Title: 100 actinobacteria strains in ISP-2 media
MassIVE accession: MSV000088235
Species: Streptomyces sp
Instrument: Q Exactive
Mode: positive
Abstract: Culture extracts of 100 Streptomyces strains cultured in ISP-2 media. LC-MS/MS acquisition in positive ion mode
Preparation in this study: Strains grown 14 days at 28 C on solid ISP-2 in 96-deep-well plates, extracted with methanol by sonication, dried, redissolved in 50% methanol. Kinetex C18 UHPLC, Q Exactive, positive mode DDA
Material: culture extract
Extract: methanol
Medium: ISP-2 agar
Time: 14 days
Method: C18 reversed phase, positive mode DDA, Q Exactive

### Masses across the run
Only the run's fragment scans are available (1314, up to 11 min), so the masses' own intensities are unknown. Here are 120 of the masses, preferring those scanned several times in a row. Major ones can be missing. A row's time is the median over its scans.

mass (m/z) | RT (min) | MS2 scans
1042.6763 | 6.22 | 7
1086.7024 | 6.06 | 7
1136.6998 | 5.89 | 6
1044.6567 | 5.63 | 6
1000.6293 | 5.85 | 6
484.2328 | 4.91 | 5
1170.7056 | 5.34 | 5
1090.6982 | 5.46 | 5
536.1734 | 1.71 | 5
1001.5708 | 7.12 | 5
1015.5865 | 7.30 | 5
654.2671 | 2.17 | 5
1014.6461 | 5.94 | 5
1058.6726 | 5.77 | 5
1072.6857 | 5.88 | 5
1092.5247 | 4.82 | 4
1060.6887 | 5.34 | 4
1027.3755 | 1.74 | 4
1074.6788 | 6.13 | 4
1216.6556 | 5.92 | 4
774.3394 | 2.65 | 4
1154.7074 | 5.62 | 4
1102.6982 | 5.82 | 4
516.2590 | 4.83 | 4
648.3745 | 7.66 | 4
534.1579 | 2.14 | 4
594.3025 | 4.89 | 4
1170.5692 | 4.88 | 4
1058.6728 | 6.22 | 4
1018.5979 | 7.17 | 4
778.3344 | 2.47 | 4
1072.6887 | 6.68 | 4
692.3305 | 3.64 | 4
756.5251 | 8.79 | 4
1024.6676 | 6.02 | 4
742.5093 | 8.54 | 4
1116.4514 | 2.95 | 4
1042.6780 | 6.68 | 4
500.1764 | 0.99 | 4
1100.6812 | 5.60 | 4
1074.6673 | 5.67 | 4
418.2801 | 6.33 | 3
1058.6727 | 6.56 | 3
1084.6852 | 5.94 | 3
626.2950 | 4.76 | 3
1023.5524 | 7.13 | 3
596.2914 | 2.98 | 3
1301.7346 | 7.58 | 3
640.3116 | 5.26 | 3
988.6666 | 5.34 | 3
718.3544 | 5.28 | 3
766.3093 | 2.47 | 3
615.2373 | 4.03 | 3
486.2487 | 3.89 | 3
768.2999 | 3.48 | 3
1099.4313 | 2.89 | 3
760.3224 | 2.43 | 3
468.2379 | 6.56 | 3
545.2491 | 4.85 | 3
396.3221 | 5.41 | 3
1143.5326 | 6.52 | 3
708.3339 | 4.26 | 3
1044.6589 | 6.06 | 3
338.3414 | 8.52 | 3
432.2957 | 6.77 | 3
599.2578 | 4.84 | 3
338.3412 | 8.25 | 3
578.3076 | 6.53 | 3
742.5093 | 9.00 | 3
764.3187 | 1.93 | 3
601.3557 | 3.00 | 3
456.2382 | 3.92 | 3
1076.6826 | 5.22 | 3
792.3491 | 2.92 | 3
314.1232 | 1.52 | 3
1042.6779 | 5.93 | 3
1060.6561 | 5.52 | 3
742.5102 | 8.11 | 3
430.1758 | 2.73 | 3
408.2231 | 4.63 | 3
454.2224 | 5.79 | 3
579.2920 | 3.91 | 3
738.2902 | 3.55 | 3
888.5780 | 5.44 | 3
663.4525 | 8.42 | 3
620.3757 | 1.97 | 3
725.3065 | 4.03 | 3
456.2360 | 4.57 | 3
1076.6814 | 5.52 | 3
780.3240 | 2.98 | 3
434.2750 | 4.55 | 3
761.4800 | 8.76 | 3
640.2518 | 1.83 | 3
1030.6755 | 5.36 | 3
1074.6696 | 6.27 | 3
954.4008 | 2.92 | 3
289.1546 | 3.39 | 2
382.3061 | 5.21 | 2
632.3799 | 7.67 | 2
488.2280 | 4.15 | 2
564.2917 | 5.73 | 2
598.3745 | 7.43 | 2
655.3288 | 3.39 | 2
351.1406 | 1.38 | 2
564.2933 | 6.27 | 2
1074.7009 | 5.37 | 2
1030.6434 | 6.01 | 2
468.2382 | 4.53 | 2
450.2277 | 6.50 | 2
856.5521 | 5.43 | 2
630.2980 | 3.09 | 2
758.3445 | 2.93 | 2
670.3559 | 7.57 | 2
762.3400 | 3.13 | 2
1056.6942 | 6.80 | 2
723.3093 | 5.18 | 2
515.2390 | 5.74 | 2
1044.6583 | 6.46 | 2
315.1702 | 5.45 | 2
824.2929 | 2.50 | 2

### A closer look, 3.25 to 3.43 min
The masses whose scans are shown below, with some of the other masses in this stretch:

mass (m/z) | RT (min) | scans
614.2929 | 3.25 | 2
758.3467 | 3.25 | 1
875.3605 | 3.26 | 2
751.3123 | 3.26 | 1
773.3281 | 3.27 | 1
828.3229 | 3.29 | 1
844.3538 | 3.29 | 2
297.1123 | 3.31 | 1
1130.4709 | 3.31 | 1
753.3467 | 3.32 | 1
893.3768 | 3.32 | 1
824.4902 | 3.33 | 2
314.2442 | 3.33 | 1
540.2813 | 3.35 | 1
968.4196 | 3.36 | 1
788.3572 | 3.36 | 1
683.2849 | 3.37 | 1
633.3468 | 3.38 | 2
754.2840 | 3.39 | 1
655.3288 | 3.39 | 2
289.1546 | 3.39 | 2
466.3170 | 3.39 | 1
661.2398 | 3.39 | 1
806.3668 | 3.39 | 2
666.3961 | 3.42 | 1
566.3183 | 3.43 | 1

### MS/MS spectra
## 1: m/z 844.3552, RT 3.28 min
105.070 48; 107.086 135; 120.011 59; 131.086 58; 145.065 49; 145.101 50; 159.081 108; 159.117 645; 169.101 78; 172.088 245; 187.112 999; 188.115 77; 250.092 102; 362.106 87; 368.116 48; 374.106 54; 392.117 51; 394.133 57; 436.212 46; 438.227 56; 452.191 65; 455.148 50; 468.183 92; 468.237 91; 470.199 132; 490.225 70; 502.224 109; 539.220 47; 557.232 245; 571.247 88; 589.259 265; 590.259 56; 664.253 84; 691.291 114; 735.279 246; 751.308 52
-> Low-mass fragments fit 169.101 C13H13+, 159.117 C12H15+, 131.086 C10H11+, 107.086 C8H11+.

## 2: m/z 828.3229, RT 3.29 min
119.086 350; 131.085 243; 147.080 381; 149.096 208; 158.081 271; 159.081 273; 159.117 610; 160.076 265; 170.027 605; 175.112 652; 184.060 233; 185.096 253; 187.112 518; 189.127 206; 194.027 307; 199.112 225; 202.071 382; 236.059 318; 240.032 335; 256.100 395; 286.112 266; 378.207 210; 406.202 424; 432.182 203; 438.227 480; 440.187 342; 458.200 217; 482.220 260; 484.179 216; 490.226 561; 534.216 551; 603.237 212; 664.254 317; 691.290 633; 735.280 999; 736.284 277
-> Low-mass fragments fit 159.117 C12H15+, 158.081 C7H12NO3+, 149.096 C10H13O+, 131.085 C10H11+, 119.086 C9H11+.

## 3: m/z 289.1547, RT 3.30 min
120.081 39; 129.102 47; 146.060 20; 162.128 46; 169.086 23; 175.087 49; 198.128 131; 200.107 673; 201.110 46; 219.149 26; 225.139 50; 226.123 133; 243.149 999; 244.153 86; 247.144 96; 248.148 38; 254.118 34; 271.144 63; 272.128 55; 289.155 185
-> Assigned ions: 243.149 C15H19N2O+, 200.107 C13H14NO+. Likely formula C16H20N2O3 ([M+H]+, ion C16H21N2O3+).
Chance of each structure for C16H20N2O3 [M+H]+: 6% CC(C)=CCc1cc(O)c2c(CC(N)C(=O)O)c[nH]c2c1; 5% C=CC(C)(C)C1(CC(N)C(=O)O)C(=O)Nc2ccccc21 (in silico); 89% other

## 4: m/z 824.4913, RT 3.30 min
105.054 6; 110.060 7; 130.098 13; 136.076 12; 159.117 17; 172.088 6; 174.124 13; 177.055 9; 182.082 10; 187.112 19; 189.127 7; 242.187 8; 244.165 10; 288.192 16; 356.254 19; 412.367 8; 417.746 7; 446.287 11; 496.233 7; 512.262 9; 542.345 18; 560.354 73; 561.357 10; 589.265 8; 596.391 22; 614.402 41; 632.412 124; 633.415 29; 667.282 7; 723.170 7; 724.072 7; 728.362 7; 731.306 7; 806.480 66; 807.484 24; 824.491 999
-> Precursor loses H2O to 806.480. Low-mass fragments fit 159.117 C12H15+, 136.076 C8H10NO+, 110.060 C6H8NO+, 105.054 C4H9O3+.

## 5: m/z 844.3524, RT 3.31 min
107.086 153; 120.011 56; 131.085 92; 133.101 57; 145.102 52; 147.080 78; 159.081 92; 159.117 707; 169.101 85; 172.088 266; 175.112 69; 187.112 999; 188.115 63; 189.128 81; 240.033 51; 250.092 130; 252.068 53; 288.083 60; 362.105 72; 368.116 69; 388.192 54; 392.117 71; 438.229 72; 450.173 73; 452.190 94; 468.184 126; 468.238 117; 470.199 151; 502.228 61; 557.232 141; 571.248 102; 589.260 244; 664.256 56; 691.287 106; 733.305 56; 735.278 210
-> Low-mass fragments fit 169.101 C13H13+, 159.117 C12H15+, 133.101 C10H13+, 131.085 C10H11+, 107.086 C8H11+.

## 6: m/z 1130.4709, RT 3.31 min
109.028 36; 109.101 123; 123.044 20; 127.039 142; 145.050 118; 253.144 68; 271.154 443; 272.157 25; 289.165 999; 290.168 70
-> Low-mass fragments fit 127.039 C6H7O3+, 109.101 C8H13+.

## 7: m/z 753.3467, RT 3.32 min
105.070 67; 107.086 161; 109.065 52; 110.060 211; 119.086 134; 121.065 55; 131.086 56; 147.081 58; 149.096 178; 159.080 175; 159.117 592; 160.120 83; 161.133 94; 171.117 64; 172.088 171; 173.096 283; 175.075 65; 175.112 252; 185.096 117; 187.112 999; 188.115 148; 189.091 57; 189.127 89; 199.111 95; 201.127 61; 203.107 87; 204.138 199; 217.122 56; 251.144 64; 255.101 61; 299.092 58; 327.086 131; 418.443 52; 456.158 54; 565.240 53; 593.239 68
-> Low-mass fragments fit 159.117 C12H15+, 149.096 C10H13O+, 119.086 C9H11+, 110.060 C6H8NO+, 107.086 C8H11+.

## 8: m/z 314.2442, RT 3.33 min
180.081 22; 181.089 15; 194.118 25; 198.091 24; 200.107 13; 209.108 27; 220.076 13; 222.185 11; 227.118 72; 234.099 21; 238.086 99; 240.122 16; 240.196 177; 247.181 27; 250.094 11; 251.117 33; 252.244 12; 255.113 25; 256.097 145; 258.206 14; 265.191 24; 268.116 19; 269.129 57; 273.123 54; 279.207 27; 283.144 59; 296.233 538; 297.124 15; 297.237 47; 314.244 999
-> Precursor loses H2O to 296.233. Ranked ion formulas (unconfirmed): C16H32N3O3+, score 0.60. The first would be C16H31N3O3 as [M+H]+. Under C16H32N3O3+: fragments: 296.233 C16H30N3O2+, 240.196 C14H26NO2+.

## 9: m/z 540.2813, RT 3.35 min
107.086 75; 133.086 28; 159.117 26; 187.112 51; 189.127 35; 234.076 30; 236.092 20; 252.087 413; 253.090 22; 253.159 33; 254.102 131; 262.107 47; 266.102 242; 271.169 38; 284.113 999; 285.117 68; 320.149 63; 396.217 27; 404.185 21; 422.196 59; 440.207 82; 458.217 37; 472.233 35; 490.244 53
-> Ranked ion formulas (unconfirmed): C27H42NO10+, score 0.62. The first would be C27H38O10 as [M+NH4]+. Under C27H42NO10+: assigned ions: 284.113 C13H18NO6+, 266.102 C13H16NO5+, 252.087 C12H14NO5+.

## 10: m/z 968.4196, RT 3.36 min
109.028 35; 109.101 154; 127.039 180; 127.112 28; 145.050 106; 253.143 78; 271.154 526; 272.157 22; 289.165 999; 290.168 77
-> Low-mass fragments fit 127.039 C6H7O3+, 109.101 C8H13+.

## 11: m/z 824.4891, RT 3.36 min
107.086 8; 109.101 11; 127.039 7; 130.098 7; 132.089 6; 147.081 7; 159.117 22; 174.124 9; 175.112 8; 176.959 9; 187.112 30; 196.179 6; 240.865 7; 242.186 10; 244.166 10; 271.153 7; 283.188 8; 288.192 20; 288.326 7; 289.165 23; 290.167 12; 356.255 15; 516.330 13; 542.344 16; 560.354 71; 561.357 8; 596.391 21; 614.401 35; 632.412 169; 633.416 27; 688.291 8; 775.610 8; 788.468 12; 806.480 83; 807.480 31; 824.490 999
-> Precursor loses H2O to 806.480. Low-mass fragments fit 159.117 C12H15+, 109.101 C8H13+.

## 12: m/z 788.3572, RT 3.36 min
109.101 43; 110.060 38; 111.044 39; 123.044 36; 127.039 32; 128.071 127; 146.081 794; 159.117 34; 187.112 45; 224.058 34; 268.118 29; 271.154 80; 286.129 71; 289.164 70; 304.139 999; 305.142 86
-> Low-mass fragments fit 146.081 C6H12NO3+, 128.071 C6H10NO2+.

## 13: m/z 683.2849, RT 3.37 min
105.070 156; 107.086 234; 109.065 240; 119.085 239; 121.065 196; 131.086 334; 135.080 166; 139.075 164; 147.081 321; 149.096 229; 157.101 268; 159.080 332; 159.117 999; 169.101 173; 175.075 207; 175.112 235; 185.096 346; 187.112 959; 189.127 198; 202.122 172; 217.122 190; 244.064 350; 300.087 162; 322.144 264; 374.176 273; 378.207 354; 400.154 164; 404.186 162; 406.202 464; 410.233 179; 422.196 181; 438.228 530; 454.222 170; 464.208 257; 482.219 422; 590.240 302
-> Low-mass fragments fit 159.117 C12H15+, 157.101 C12H13+, 131.086 C10H11+, 119.085 C9H11+, 109.065 C7H9O+.

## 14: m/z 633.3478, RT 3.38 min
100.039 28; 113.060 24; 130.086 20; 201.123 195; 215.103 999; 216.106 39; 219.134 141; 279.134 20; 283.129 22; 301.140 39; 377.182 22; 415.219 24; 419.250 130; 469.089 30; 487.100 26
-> Assigned product ions: 219.134 C9H19N2O4+, 201.123 C9H17N2O3+. Likely formula C27H48N6O11 ([M+H]+, ion C27H49N6O11+). Likely class: Fatty Acyls.
Chance of each structure for C27H48N6O11 [M+H]+: 14% O=C(O)CCC(=O)NCCCCCN(O)C(=O)CCC(=O)NCCCCCN(O)C(=O)CCC(=O)NCCCCC[N+](=O)[O-] (in silico); 3% CC(=O)N(O)CCCNC(=O)CCC(=O)N(O)CCCCCNC(=O)CCC(=O)N(O)CCCCCNC(=O)CCC(=O)O (in silico); 83% other

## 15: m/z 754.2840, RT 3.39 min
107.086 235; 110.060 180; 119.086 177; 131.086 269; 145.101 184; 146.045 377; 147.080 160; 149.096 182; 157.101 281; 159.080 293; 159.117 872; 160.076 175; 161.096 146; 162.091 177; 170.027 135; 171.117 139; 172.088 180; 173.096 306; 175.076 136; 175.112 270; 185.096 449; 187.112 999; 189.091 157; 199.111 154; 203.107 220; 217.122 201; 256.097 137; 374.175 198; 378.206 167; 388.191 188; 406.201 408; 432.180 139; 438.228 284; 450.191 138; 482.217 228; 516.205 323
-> Low-mass fragments fit 159.117 C12H15+, 157.101 C12H13+, 145.101 C11H13+, 131.086 C10H11+, 107.086 C8H11+. Ranked ion formulas (unconfirmed): C42H44NO12+, score 0.23.

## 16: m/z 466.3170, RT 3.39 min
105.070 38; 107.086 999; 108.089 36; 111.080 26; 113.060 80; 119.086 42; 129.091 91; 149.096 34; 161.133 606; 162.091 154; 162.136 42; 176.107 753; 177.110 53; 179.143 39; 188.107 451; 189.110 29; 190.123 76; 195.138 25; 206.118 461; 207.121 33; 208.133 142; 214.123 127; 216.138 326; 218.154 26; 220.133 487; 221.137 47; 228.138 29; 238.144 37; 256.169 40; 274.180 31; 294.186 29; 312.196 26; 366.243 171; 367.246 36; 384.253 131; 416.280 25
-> Assigned ions: 220.133 C13H18NO2+, 206.118 C12H16NO2+, 188.107 C12H14NO+, 176.107 C11H14NO+, 161.133 C12H17+, 107.086 C8H11+. Tentative composition C26H44NO6+.

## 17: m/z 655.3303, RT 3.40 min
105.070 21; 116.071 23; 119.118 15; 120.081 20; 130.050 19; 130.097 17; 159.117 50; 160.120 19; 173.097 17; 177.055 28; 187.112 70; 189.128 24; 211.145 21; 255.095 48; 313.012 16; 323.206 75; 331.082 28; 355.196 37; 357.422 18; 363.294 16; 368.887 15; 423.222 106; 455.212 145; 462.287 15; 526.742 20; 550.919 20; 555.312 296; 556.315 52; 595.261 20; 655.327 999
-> Appears at about the same time as scan 14, and the two masses fit one molecule, C27H48N6O11, as [M+H]+ there and [M+Na]+ here. The ion is then C27H48N6NaO11+.

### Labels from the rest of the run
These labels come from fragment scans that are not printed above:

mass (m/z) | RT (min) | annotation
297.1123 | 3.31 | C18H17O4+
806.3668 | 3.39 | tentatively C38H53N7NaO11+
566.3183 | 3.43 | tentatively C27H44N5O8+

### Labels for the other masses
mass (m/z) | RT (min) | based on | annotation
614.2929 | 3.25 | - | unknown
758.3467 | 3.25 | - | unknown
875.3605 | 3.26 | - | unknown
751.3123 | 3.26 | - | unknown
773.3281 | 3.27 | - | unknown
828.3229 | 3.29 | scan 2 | unknown
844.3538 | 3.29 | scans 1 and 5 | unknown
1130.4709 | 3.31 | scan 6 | unknown
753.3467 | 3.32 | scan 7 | unknown
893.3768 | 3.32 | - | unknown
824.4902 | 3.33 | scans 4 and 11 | unknown
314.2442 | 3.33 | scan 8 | unknown
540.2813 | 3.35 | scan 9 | unknown
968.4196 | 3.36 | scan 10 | unknown
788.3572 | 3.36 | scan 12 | unknown
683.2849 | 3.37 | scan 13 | unknown
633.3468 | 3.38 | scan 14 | probably C27H48N6O11 [M+H]+
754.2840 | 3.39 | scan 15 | unknown
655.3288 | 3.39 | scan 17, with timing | probably [M+Na]+ of the molecule that gives 633.3468 (C27H48N6O11)
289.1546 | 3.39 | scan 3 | probably C16H20N2O3 [M+H]+
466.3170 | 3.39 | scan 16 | tentatively C26H44NO6+
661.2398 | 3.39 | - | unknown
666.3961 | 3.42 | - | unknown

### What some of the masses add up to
- At 3.38 min, 2 masses probably come from one molecule, C27H48N6O11: 633.3468 [M+H]+ and 655.3288 [M+Na]+.